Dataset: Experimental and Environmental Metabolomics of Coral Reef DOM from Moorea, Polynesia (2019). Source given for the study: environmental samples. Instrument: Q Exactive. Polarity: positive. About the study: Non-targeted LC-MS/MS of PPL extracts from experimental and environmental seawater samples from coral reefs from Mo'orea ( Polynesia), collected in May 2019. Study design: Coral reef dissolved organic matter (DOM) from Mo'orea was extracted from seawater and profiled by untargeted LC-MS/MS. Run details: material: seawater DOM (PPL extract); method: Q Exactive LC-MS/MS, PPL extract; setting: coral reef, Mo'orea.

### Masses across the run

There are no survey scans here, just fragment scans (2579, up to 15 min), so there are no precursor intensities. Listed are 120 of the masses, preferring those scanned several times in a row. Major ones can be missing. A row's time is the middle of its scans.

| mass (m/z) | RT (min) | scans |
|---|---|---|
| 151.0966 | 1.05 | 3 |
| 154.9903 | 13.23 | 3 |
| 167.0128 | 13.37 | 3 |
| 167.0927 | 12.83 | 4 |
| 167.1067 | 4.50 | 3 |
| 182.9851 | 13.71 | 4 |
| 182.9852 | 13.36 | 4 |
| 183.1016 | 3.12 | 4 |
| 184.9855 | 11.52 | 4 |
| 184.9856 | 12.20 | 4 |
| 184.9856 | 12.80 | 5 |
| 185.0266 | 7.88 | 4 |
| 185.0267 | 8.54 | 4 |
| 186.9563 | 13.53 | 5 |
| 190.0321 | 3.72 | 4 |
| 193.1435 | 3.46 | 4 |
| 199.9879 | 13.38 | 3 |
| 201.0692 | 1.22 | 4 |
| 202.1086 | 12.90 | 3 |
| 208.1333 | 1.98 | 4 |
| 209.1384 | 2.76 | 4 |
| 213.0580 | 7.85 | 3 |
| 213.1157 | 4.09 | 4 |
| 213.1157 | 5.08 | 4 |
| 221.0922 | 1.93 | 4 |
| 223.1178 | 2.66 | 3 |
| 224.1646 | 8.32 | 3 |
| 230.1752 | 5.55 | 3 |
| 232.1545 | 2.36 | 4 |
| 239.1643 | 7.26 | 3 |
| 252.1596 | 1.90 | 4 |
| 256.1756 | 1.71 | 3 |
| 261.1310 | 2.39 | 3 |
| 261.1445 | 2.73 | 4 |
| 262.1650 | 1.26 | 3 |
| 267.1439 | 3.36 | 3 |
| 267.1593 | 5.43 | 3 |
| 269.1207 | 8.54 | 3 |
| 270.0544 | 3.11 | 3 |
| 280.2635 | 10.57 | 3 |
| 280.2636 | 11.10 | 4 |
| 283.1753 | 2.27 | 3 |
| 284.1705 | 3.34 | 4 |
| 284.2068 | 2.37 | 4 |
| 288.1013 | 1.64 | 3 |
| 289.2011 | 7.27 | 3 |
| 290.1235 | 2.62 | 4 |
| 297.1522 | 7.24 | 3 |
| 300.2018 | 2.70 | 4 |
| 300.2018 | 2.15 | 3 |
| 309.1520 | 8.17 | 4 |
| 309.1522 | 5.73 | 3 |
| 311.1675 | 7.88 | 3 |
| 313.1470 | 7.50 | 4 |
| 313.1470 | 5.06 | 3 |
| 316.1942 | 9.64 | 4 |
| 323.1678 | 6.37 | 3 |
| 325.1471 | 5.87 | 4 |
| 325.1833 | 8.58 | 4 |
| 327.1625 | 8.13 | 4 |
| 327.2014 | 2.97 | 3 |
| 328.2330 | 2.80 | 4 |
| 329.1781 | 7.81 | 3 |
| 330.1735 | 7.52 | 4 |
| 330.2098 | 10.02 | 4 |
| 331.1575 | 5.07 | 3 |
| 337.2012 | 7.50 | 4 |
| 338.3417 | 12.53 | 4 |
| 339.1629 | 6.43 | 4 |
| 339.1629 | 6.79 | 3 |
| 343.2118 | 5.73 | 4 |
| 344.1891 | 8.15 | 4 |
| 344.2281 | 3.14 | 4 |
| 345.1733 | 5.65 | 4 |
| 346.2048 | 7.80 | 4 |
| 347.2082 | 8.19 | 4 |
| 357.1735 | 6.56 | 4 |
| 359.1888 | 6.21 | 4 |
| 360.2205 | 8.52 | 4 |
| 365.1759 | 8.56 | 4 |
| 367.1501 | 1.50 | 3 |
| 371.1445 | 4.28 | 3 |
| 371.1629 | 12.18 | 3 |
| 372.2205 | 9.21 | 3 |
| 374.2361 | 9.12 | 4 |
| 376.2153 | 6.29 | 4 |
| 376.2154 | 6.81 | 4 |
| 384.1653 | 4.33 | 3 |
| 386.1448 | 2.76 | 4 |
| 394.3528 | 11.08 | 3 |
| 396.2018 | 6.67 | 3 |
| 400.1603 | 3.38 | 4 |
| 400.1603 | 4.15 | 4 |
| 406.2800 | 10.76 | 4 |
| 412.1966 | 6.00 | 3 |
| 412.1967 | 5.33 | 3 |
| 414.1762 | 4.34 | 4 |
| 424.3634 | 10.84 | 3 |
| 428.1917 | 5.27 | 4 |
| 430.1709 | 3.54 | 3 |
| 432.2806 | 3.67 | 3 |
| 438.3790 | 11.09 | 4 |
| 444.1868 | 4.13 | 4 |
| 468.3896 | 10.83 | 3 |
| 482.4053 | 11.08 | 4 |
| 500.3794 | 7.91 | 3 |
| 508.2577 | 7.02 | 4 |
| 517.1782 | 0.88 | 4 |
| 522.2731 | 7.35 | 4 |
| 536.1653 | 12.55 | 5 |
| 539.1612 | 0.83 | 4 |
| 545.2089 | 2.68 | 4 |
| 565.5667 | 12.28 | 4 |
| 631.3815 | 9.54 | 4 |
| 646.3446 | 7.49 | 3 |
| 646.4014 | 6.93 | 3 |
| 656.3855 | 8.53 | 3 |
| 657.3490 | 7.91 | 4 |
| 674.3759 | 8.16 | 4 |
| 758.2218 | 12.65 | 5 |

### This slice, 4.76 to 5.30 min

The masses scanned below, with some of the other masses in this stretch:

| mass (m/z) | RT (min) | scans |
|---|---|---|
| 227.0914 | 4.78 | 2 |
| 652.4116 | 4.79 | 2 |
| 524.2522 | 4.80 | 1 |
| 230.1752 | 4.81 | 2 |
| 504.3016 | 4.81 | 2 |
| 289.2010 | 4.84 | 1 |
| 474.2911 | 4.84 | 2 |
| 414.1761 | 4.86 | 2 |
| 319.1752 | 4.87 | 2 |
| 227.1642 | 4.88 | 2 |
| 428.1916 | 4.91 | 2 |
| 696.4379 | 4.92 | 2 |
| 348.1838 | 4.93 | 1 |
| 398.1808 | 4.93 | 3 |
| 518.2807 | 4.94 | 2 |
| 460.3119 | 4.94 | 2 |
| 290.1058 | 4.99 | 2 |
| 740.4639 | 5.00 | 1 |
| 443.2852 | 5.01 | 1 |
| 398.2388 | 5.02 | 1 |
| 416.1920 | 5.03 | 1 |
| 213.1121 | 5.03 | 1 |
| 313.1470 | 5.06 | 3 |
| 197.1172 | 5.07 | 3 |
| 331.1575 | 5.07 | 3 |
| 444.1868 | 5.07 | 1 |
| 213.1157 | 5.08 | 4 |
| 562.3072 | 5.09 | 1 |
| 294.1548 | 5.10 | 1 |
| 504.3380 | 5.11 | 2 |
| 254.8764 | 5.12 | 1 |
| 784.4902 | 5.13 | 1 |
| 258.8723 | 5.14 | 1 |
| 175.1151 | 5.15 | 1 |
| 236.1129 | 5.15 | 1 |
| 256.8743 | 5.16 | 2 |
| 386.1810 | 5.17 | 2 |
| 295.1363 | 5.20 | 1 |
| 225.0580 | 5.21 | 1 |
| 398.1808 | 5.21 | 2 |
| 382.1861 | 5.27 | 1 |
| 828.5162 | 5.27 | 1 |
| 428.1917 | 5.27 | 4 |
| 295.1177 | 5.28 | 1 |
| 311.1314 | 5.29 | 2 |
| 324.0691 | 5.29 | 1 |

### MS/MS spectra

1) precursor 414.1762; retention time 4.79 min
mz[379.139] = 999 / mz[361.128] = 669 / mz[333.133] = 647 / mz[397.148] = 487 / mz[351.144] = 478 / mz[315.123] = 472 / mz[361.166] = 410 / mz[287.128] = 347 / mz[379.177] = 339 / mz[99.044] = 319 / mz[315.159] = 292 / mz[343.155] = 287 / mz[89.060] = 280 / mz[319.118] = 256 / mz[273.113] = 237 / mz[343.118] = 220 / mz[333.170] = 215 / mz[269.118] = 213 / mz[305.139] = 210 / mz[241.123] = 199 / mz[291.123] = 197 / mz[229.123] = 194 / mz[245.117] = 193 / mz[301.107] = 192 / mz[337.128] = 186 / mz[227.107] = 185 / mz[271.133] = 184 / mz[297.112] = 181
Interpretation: Likely formula C19H24O9 ([M+NH4]+, ion C19H28NO9+).
Peaks: 89.060 C4H9O2+; 99.044 C5H7O2+; 227.107 C15H15O2+; 229.123 C15H17O2+; 241.123 C16H17O2+; 245.117 C15H17O3+; 269.118 C17H17O3+; 271.133 C17H19O3+; 273.113 C16H17O4+; 287.128 C17H19O4+; 291.123 C16H19O5+; 297.112 C18H17O4+; 301.107 C17H17O5+; 305.139 C17H21O5+; 315.123 C18H19O5+; 319.118 C17H19O6+; 333.133 C18H21O6+; 337.128 C17H21O7+ loss of C2H7NO2; 343.118 C19H19O6+; 351.144 C18H23O7+ loss of CH5NO2; 361.128 C19H21O7+ loss of 2 H2O + NH3; 379.139 C19H23O8+ loss of H2O + NH3

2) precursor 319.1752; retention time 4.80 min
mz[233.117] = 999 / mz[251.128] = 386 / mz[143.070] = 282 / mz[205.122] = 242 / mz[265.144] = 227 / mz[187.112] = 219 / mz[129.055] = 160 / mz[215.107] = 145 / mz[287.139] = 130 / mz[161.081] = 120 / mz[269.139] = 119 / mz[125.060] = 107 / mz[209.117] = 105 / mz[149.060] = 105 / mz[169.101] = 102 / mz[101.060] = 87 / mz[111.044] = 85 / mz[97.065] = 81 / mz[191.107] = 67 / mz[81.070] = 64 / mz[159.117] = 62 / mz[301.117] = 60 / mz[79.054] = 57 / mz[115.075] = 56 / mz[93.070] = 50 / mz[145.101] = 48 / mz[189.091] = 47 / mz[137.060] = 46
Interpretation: Likely formula C15H26O7 ([M+H]+, ion C15H27O7+).
Peaks: 79.054 C6H7+; 81.070 C6H9+; 93.070 C7H9+; 97.065 C6H9O+; 101.060 C5H9O2+; 111.044 C6H7O2+; 115.075 C6H11O2+; 125.060 C7H9O2+; 129.055 C6H9O3+; 137.060 C8H9O2+; 143.070 C7H11O3+; 145.101 C11H13+; 149.060 C9H9O2+; 159.117 C12H15+; 161.081 C7H13O4+; 169.101 C13H13+; 187.112 C13H15O+; 189.091 C12H13O2+; 191.107 C12H15O2+; 205.122 C13H17O2+; 209.117 C12H17O3+; 215.107 C14H15O2+; 233.117 C14H17O3+; 251.128 C14H19O4+; 265.144 C15H21O4+ loss of 3 H2O; 269.139 C14H21O5+

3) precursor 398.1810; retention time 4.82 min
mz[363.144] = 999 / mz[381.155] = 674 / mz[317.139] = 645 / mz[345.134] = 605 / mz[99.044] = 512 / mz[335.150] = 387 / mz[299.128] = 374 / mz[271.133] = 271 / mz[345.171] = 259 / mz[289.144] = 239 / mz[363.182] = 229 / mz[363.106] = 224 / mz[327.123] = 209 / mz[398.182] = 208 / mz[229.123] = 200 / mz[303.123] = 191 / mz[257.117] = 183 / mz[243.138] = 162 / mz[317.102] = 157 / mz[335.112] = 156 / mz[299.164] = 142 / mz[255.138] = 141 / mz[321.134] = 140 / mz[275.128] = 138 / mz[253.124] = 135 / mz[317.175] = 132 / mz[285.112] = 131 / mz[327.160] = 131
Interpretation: Likely formula C19H24O8 ([M+NH4]+, ion C19H28NO8+).
Peaks: 99.044 C5H7O2+; 229.123 C15H17O2+; 243.138 C16H19O2+; 253.124 C17H17O2+; 255.138 C17H19O2+; 257.117 C16H17O3+; 271.133 C17H19O3+; 275.128 C16H19O4+; 285.112 C17H17O4+; 289.144 C17H21O4+; 299.128 C18H19O4+; 303.123 C17H19O5+; 317.102 C17H17O6+; 317.139 C18H21O5+; 321.134 C17H21O6+ loss of C2H7NO2; 327.123 C19H19O5+; 335.112 C17H19O7+; 335.150 C18H23O6+ loss of CH5NO2; 345.134 C19H21O6+ loss of 2 H2O + NH3; 363.144 C19H23O7+ loss of H2O + NH3; 381.155 C19H25O8+ loss of NH3; 398.182 C19H28NO8+ (precursor)

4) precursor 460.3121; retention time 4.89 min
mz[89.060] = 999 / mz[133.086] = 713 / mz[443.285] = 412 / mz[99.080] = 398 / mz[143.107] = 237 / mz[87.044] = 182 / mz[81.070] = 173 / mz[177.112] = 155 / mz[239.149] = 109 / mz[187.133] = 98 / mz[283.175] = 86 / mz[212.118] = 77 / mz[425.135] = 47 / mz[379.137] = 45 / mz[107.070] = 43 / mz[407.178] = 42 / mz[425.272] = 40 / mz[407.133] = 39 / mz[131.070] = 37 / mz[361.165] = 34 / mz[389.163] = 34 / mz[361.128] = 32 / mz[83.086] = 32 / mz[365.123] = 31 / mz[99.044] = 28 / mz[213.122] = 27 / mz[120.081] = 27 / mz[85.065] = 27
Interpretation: Likely formula C20H42O10 ([M+NH4]+, ion C20H46NO10+). Likely class: Organooxygen compounds.
Peaks: 81.070 C6H9+; 87.044 C4H7O2+; 89.060 C4H9O2+; 99.080 C6H11O+; 107.070 C4H11O3+; 133.086 C6H13O3+; 143.107 C8H15O2+; 177.112 C8H17O4+; 187.133 C10H19O3+; 239.149 C10H23O6+; 283.175 C12H27O7+; 443.285 C20H43O10+ loss of NH3

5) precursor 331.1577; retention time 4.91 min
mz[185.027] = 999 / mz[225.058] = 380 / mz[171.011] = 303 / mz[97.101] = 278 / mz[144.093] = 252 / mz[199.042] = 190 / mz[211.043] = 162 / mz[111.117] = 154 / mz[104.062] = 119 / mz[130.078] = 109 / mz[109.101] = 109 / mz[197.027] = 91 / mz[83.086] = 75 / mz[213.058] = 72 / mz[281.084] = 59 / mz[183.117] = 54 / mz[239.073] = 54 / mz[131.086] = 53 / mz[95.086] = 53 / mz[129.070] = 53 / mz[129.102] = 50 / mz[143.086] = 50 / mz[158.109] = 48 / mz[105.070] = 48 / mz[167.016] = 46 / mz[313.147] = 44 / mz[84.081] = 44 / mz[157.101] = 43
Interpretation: Likely formula C16H26O5S ([M+H]+, ion C16H27O5S+).
Peaks: 83.086 C6H11+; 95.086 C7H11+; 97.101 C7H13+; 104.062 C8H8+•; 105.070 C8H9+; 109.101 C8H13+; 111.117 C8H15+; 129.070 C10H9+; 130.078 C10H10+•; 131.086 C10H11+; 143.086 C11H11+; 144.093 C11H12+•; 157.101 C12H13+; 167.016 C8H7O2S+; 171.011 C7H7O3S+; 183.117 C14H15+; 185.027 C8H9O3S+; 199.042 C9H11O3S+; 213.058 C10H13O3S+; 313.147 C16H25O4S+ loss of H2O

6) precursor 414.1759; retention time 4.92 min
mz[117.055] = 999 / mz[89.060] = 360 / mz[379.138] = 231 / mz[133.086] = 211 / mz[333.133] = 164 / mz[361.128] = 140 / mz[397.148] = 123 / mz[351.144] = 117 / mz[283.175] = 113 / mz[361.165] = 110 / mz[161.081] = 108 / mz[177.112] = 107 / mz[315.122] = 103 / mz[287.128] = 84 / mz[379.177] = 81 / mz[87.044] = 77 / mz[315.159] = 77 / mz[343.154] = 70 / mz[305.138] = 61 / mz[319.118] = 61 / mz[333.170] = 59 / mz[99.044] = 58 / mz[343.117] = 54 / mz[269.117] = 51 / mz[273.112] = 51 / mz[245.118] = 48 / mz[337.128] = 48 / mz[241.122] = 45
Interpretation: Likely formula C19H24O9 ([M+NH4]+, ion C19H28NO9+).
Peaks: 87.044 C4H7O2+; 89.060 C4H9O2+; 99.044 C5H7O2+; 117.055 C5H9O3+; 133.086 C6H13O3+; 161.081 C7H13O4+; 177.112 C8H17O4+; 241.122 C16H17O2+; 245.118 C15H17O3+; 269.117 C17H17O3+; 273.112 C16H17O4+; 287.128 C17H19O4+; 305.138 C17H21O5+; 315.122 C18H19O5+; 319.118 C17H19O6+; 333.133 C18H21O6+; 337.128 C17H21O7+ loss of C2H7NO2; 343.117 C19H19O6+; 351.144 C18H23O7+ loss of CH5NO2; 361.128 C19H21O7+ loss of 2 H2O + NH3; 379.138 C19H23O8+ loss of H2O + NH3

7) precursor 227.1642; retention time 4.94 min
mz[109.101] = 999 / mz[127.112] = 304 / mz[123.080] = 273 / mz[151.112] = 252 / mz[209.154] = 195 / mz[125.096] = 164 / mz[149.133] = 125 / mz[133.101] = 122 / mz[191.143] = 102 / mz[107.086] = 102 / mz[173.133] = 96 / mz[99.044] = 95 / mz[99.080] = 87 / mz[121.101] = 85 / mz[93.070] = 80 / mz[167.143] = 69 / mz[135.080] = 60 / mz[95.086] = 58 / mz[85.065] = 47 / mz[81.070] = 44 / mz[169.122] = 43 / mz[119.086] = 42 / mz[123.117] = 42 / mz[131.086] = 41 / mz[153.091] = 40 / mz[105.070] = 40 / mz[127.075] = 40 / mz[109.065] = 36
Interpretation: The ion is C13H23O3+.
Peaks: 81.070 C6H9+; 85.065 C5H9O+; 93.070 C7H9+; 95.086 C7H11+; 99.044 C5H7O2+; 99.080 C6H11O+; 107.086 C8H11+; 109.101 C8H13+; 119.086 C9H11+; 121.101 C9H13+; 123.080 C8H11O+; 123.117 C9H15+; 125.096 C8H13O+; 127.112 C8H15O+; 131.086 C10H11+; 133.101 C10H13+; 149.133 C11H17+ loss of C2H6O3; 151.112 C10H15O+ loss of C3H8O2; 153.091 C9H13O2+ loss of C4H10O; 167.143 C11H19O+ loss of C2H4O2; 169.122 C10H17O2+ loss of C3H6O; 173.133 C13H17+ loss of 3 H2O; 191.143 C13H19O+ loss of 2 H2O; 209.154 C13H21O2+ loss of H2O

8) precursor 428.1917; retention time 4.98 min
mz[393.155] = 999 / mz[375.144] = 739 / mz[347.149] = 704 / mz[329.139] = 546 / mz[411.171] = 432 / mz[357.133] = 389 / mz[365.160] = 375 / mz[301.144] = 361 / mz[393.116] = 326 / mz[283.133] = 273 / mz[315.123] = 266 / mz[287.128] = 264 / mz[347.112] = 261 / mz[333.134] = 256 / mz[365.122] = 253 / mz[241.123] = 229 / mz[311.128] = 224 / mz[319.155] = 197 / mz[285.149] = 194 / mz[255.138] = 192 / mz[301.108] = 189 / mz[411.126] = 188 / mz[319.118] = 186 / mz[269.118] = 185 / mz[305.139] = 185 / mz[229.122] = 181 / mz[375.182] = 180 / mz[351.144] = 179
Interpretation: Likely formula C20H26O9 ([M+NH4]+, ion C20H30NO9+).
Peaks: 229.122 C15H17O2+; 255.138 C17H19O2+; 269.118 C17H17O3+; 283.133 C18H19O3+; 285.149 C18H21O3+; 287.128 C17H19O4+; 301.108 C17H17O5+; 301.144 C18H21O4+; 305.139 C17H21O5+; 311.128 C19H19O4+; 315.123 C18H19O5+; 319.118 C17H19O6+; 319.155 C18H23O5+; 329.139 C19H21O5+; 333.134 C18H21O6+; 347.112 C18H19O7+; 347.149 C19H23O6+; 351.144 C18H23O7+ loss of C2H7NO2; 357.133 C20H21O6+; 365.122 C18H21O8+; 365.160 C19H25O7+ loss of CH5NO2; 375.144 C20H23O7+ loss of 2 H2O + NH3; 393.155 C20H25O8+ loss of H2O + NH3

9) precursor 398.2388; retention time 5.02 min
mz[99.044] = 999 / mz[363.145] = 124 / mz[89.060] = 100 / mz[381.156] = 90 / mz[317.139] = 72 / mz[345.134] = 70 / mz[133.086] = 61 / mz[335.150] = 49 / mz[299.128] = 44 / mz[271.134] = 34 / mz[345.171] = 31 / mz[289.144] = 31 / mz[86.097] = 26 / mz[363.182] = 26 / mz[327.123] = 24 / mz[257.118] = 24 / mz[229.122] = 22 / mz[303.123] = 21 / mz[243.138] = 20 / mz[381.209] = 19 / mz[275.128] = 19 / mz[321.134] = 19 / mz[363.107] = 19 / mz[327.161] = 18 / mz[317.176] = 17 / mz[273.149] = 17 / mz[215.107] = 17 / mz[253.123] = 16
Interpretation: Likely formula C17H32O9 ([M+NH4]+, ion C17H36NO9+).
Possible structures for C17H32O9 [M+NH4]+ (probability): C=CC(=O)OCCOCCOCCOCCOCCOCCOCCO: 44%; something else: 56%
Peaks: 89.060 C4H9O2+; 99.044 C5H7O2+; 133.086 C6H13O3+

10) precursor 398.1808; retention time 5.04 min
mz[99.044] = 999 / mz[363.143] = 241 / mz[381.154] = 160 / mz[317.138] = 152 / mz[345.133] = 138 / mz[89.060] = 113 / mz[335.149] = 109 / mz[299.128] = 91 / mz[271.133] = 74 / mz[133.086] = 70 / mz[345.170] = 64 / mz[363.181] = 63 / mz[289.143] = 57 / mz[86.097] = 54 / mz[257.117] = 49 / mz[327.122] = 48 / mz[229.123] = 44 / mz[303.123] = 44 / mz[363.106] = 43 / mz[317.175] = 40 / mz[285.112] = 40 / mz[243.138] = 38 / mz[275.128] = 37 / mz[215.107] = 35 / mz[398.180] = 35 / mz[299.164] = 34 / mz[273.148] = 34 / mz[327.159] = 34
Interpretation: The ion is C19H28NO8+.
Peaks: 89.060 C4H9O2+; 99.044 C5H7O2+; 133.086 C6H13O3+; 229.123 C15H17O2+; 257.117 C16H17O3+; 271.133 C17H19O3+; 289.143 C17H21O4+; 299.128 C18H19O4+; 303.123 C17H19O5+; 317.138 C18H21O5+; 327.122 C19H19O5+; 335.149 C18H23O6+ loss of CH5NO2; 345.133 C19H21O6+ loss of 2 H2O + NH3; 363.143 C19H23O7+ loss of H2O + NH3; 381.154 C19H25O8+ loss of NH3; 398.180 C19H28NO8+ (precursor)

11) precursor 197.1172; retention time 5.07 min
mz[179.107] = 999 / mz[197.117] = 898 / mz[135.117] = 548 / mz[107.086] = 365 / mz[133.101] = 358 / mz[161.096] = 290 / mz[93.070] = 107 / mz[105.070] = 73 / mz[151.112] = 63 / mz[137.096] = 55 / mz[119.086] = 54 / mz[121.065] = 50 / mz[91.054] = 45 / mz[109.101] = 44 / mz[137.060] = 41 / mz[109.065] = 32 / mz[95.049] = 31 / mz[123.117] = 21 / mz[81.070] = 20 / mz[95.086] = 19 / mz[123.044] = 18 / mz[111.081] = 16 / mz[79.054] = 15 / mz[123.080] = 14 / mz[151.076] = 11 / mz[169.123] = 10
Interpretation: Loliolide, C11H16O3, [M+H]+, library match (level 2). SMILES CC1(C)CC(O)CC2(C)OC(=O)C=C12 Isomers are not excluded. (Benzofurans).
Peaks: 79.054 C6H7+; 81.070 C6H9+; 91.054 C7H7+; 93.070 C7H9+; 95.049 C6H7O+; 95.086 C7H11+; 105.070 C8H9+ loss of C3H8O3; 107.086 C8H11+ loss of C3H6O3; 109.065 C7H9O+ loss of C4H8O2; 109.101 C8H13+ loss of C3H4O3; 119.086 C9H11+ loss of C2H6O3; 121.065 C8H9O+ loss of C3H8O2; 123.044 C7H7O2+ loss of C4H10O; 123.080 C8H11O+ loss of C3H6O2; 123.117 C9H15+ loss of C2H2O3; 133.101 C10H13+ loss of CH2O2 + H2O; 135.117 C10H15+ loss of CH2O3; 137.060 C8H9O2+ loss of C3H8O; 137.096 C9H13O+ loss of C2H4O2; 151.076 C9H11O2+ loss of C2H6O; 151.112 C10H15O+ loss of CH2O2; 161.096 C11H13O+ loss of 2 H2O; 169.123 C10H17O2+ loss of CO; 179.107 C11H15O2+ loss of H2O; 197.117 C11H17O3+ (precursor)

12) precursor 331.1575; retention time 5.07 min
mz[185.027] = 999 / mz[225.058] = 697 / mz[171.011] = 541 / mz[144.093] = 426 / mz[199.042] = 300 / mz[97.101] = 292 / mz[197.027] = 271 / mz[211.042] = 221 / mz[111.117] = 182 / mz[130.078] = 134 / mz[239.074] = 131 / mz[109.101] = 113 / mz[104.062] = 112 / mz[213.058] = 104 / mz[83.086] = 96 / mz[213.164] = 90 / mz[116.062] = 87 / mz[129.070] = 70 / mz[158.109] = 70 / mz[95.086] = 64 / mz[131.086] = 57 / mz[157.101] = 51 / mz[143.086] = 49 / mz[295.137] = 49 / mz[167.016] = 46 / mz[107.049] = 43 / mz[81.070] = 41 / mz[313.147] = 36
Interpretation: Likely formula C16H26O5S ([M+H]+, ion C16H27O5S+).
Peaks: 81.070 C6H9+; 83.086 C6H11+; 95.086 C7H11+; 97.101 C7H13+; 104.062 C8H8+•; 107.049 C7H7O+; 109.101 C8H13+; 111.117 C8H15+; 129.070 C10H9+; 130.078 C10H10+•; 131.086 C10H11+; 143.086 C11H11+; 144.093 C11H12+•; 157.101 C12H13+; 167.016 C8H7O2S+; 171.011 C7H7O3S+; 185.027 C8H9O3S+; 199.042 C9H11O3S+; 213.058 C10H13O3S+; 295.137 C16H23O3S+ loss of 2 H2O

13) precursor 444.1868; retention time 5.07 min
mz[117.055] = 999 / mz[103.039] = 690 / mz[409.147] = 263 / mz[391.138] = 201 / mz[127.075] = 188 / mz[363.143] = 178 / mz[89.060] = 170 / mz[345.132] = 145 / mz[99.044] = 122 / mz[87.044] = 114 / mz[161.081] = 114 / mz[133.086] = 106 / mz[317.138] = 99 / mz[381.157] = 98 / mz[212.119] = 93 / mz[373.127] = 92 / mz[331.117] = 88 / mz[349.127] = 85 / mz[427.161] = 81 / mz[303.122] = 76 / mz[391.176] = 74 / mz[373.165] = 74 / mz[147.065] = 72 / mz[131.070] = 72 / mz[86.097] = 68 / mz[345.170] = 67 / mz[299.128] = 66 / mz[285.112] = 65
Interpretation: Likely formula C20H26O10 ([M+NH4]+, ion C20H30NO10+).
Peaks: 87.044 C4H7O2+; 89.060 C4H9O2+; 99.044 C5H7O2+; 103.039 C4H7O3+; 117.055 C5H9O3+; 127.075 C7H11O2+; 131.070 C6H11O3+; 133.086 C6H13O3+; 147.065 C6H11O4+; 161.081 C7H13O4+; 285.112 C17H17O4+; 299.128 C18H19O4+; 303.122 C17H19O5+; 317.138 C18H21O5+; 349.127 C18H21O7+; 363.143 C19H23O7+; 427.161 C20H27O10+ loss of NH3

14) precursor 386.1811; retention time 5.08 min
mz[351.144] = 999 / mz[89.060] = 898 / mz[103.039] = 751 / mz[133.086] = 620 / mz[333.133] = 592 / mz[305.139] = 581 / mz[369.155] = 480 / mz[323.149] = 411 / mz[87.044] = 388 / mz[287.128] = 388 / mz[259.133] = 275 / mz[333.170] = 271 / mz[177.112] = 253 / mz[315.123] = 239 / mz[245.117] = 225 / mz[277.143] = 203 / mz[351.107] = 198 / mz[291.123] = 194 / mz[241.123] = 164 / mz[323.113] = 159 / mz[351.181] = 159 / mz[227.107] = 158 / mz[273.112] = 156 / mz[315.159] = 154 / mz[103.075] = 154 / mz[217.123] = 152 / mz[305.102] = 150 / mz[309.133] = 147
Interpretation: Likely formula C18H24O8 ([M+NH4]+, ion C18H28NO8+).
Peaks: 87.044 C4H7O2+; 89.060 C4H9O2+; 103.039 C4H7O3+; 103.075 C5H11O2+; 133.086 C6H13O3+; 177.112 C8H17O4+; 217.123 C14H17O2+; 227.107 C15H15O2+; 241.123 C16H17O2+; 245.117 C15H17O3+; 259.133 C16H19O3+; 273.112 C16H17O4+; 277.143 C16H21O4+; 287.128 C17H19O4+; 291.123 C16H19O5+; 305.102 C16H17O6+; 305.139 C17H21O5+; 309.133 C16H21O6+ loss of C2H7NO2; 315.123 C18H19O5+; 323.113 C16H19O7+; 323.149 C17H23O6+ loss of CH5NO2; 333.133 C18H21O6+ loss of 2 H2O + NH3; 351.144 C18H23O7+ loss of H2O + NH3; 369.155 C18H25O8+ loss of NH3

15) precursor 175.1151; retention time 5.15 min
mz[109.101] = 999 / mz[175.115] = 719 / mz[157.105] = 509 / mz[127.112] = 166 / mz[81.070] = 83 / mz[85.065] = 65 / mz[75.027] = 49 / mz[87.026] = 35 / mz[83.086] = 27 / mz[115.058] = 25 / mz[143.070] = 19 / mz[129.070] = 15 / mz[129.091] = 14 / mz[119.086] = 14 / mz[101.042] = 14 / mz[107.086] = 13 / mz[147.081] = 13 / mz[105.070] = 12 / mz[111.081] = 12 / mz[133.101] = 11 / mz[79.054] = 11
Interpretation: The ion is C9H19OS+.
Possible structures for C9H18OS [M+H]+ (probability): 8-methylsulfanyloctan-2-one, CSCCCCCCC(C)=O: 44%; 1-methylsulfanyloctan-2-one, CCCCCCC(=O)CSC: 18%; 8-methylsulfanyloctanal, CSCCCCCCCC=O: 12%; 3-methylsulfanyloctan-2-one, CCCCCC(SC)C(C)=O: 4%; something else: 22%
Peaks: 75.027 C3H7S+; 81.070 C6H9+; 85.065 C5H9O+ loss of C4H10S; 109.101 C8H13+; 127.112 C8H15O+ loss of CH4S; 157.105 C9H17S+ loss of H2O; 175.115 C9H19OS+ (precursor)

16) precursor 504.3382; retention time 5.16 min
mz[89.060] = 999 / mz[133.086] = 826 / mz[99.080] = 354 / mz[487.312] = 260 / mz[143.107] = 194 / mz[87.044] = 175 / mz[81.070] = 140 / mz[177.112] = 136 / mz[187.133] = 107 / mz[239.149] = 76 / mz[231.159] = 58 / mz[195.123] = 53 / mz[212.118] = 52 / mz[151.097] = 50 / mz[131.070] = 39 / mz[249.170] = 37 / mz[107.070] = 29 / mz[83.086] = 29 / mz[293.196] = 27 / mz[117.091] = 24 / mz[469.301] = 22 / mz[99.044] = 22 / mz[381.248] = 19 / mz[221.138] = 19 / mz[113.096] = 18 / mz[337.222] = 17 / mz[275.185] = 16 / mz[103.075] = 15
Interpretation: Likely formula C22H46O11 ([M+NH4]+, ion C22H50NO11+). Likely class: Organooxygen compounds.
Peaks: 81.070 C6H9+; 87.044 C4H7O2+; 89.060 C4H9O2+; 99.080 C6H11O+; 133.086 C6H13O3+; 143.107 C8H15O2+; 151.097 C6H15O4+; 177.112 C8H17O4+; 187.133 C10H19O3+; 195.123 C8H19O5+; 231.159 C12H23O4+; 239.149 C10H23O6+; 487.312 C22H47O11+ loss of NH3

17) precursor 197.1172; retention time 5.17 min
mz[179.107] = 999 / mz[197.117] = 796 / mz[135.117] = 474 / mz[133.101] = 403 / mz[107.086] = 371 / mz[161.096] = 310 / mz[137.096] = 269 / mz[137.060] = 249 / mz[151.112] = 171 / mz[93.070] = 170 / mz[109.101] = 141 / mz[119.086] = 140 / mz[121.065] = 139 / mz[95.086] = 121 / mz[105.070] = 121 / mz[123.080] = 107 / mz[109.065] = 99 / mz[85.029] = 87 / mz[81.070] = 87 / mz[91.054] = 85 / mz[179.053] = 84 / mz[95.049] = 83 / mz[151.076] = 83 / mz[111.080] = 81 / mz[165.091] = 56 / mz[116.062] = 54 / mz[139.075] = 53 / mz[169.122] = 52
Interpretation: Tentative: Loliolide (C11H16O3, [M+H]+), CC1(C)CC(O)CC2(C)OC(=O)C=C12, or a close isomer. (Benzofurans).
Peaks: 81.070 C6H9+; 91.054 C7H7+; 93.070 C7H9+; 95.049 C6H7O+; 95.086 C7H11+; 105.070 C8H9+ loss of C3H8O3; 107.086 C8H11+ loss of C3H6O3; 109.065 C7H9O+ loss of C4H8O2; 109.101 C8H13+ loss of C3H4O3; 119.086 C9H11+ loss of C2H6O3; 121.065 C8H9O+ loss of C3H8O2; 123.080 C8H11O+ loss of C3H6O2; 133.101 C10H13+ loss of CH2O2 + H2O; 135.117 C10H15+ loss of CH2O3; 137.060 C8H9O2+ loss of C3H8O; 137.096 C9H13O+ loss of C2H4O2; 151.076 C9H11O2+ loss of C2H6O; 151.112 C10H15O+ loss of CH2O2; 161.096 C11H13O+ loss of 2 H2O; 169.122 C10H17O2+ loss of CO; 179.107 C11H15O2+ loss of H2O; 197.117 C11H17O3+ (precursor)

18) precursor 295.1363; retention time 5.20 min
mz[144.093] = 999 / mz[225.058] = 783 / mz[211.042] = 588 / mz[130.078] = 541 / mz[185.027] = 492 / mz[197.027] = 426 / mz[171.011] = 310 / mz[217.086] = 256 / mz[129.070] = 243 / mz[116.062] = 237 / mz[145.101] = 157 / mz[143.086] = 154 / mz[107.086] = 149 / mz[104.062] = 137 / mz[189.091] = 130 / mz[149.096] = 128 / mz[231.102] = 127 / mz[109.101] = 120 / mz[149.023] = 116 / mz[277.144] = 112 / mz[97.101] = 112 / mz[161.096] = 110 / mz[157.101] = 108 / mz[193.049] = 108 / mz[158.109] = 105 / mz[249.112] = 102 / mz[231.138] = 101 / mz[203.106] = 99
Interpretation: Best ion formula, uncertain: C16H23O3S+. This ion alone may not settle the call.
Peaks: 97.101 C7H13+; 104.062 C8H8+•; 107.086 C8H11+; 109.101 C8H13+; 116.062 C9H8+•; 129.070 C10H9+; 130.078 C10H10+•; 143.086 C11H11+; 144.093 C11H12+•; 145.101 C11H13+; 149.023 C8H5O3+; 149.096 C10H13O+; 157.101 C12H13+; 158.109 C12H14+•; 161.096 C11H13O+; 171.011 C7H7O3S+; 185.027 C8H9O3S+; 189.091 C12H13O2+; 197.027 C9H9O3S+ loss of C7H14; 203.106 C13H15O2+ loss of C3H8OS; 211.042 C10H11O3S+ loss of C6H12; 217.086 C13H13O3+; 225.058 C11H13O3S+ loss of C5H10; 231.102 C14H15O3+; 231.138 C15H19O2+ loss of CH4OS

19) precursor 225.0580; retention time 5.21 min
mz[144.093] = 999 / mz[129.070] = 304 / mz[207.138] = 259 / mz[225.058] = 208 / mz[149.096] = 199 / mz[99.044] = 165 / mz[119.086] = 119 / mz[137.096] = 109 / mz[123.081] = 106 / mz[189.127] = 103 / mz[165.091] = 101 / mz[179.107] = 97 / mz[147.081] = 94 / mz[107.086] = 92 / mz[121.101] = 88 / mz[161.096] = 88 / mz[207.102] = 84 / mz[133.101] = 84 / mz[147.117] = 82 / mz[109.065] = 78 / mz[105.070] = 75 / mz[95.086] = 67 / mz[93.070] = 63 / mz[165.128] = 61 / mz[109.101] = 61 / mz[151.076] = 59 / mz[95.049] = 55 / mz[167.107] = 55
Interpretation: Formula candidates: C11H13O3S+ 0.67. Under C11H13O3S+: fragment formulas: 165.091 C10H13O2+, 161.096 C11H13O+, 151.076 C9H11O2+, 149.096 C10H13O+, 147.081 C10H11O+, 137.096 C9H13O+, 133.101 C10H13+, 129.070 C10H9+, 123.081 C8H11O+, 121.101 C9H13+, 119.086 C9H11+, 109.101 C8H13+, 109.065 C7H9O+, 107.086 C8H11+, 105.070 C8H9+, 99.044 C5H7O2+, 95.086 C7H11+, 95.049 C6H7O+, 93.070 C7H9+.

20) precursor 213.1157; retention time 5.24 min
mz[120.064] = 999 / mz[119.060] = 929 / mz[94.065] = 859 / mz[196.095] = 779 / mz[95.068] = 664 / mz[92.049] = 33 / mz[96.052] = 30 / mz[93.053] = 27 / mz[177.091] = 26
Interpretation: By mass alone: 94.065 C6H8N+.

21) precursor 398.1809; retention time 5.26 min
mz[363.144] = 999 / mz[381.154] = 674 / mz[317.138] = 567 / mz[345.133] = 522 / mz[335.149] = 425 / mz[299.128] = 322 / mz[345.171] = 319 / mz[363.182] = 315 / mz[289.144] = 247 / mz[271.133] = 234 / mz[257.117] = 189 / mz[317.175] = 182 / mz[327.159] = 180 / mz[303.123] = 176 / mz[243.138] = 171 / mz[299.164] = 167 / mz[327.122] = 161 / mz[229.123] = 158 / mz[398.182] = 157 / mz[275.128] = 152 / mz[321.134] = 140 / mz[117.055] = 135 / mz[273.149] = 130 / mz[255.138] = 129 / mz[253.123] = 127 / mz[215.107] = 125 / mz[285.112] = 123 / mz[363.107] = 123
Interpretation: Likely formula C19H24O8 ([M+NH4]+, ion C19H28NO8+).
Peaks: 117.055 C5H9O3+; 215.107 C14H15O2+; 229.123 C15H17O2+; 243.138 C16H19O2+; 253.123 C17H17O2+; 255.138 C17H19O2+; 257.117 C16H17O3+; 271.133 C17H19O3+; 273.149 C17H21O3+; 275.128 C16H19O4+; 285.112 C17H17O4+; 289.144 C17H21O4+; 299.128 C18H19O4+; 303.123 C17H19O5+; 317.138 C18H21O5+; 321.134 C17H21O6+ loss of C2H7NO2; 327.122 C19H19O5+; 335.149 C18H23O6+ loss of CH5NO2; 345.133 C19H21O6+ loss of 2 H2O + NH3; 363.144 C19H23O7+ loss of H2O + NH3; 381.154 C19H25O8+ loss of NH3; 398.182 C19H28NO8+ (precursor)

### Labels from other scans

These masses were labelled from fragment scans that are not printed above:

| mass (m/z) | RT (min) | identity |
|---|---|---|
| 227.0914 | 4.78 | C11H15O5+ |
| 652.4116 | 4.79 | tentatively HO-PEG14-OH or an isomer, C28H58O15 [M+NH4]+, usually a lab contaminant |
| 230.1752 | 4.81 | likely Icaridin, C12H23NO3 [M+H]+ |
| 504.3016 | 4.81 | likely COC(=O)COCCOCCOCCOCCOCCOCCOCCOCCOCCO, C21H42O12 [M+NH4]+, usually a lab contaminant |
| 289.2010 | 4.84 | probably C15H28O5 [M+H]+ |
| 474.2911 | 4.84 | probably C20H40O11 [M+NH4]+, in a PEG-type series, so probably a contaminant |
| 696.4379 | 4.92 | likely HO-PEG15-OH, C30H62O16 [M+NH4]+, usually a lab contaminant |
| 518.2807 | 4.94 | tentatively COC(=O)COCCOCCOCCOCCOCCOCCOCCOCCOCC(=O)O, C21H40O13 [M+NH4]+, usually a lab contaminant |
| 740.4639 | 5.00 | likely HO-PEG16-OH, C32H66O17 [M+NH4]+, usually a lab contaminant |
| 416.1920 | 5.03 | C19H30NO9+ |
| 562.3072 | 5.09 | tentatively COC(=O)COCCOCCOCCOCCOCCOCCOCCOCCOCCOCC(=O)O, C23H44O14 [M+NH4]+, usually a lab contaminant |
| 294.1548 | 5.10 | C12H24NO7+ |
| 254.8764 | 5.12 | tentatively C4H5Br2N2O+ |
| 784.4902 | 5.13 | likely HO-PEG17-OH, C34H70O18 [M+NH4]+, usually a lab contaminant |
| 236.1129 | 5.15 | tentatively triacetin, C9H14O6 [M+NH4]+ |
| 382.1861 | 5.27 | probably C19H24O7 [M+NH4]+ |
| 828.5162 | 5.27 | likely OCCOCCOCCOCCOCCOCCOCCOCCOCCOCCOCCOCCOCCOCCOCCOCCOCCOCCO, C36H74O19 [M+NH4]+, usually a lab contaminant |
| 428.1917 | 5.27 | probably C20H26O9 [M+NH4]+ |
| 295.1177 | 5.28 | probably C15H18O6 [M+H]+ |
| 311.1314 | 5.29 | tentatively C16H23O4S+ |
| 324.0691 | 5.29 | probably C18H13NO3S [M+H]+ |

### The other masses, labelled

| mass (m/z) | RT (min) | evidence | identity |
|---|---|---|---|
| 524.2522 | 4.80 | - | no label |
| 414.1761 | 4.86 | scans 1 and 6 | probably C19H24O9 [M+NH4]+ |
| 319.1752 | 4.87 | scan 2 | probably C15H26O7 [M+H]+ |
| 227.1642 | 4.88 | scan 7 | C13H23O3+ |
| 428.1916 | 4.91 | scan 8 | probably C20H26O9 [M+NH4]+ |
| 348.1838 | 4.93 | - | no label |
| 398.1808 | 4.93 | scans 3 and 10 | probably C19H24O8 [M+NH4]+ |
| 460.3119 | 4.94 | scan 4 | probably C20H42O10 [M+NH4]+, in a PEG-type series, so probably a contaminant |
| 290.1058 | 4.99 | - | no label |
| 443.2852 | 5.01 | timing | probably [M+H]+ of the molecule that gives 460.3119 (C20H42O10), in a PEG-type series, so probably a contaminant |
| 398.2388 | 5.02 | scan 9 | probably C17H32O9 [M+NH4]+ |
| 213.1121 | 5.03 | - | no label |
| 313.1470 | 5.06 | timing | probably [M+H-H2O]+ of the molecule that gives 331.1575 (C16H26O5S) |
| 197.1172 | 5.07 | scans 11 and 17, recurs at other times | putatively Loliolide, C11H16O3 [M+H]+ (perhaps background, or a peak's tail) |
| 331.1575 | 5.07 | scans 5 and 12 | probably C16H26O5S [M+H]+ |
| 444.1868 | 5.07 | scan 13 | probably C20H26O10 [M+NH4]+ |
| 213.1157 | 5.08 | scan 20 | no label |
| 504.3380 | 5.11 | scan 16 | probably C22H46O11 [M+NH4]+, in a PEG-type series, so probably a contaminant |
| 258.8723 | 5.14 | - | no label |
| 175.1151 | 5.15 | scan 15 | C9H19OS+ |
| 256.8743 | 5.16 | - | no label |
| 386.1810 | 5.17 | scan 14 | probably C18H24O8 [M+NH4]+ |
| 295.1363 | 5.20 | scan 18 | tentatively C16H23O3S+ |
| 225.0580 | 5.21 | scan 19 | no label |
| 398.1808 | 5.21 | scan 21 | probably C19H24O8 [M+NH4]+ |

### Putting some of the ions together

- At 4.94 min, 2 masses probably come from one molecule, C20H42O10, in a PEG-type series, so probably a contaminant: 460.3119 [M+NH4]+ and 443.2852 [M+H]+.
- At 5.07 min, 2 masses probably come from one molecule, C16H26O5S: 331.1575 [M+H]+ and 313.1470 [M+H-H2O]+.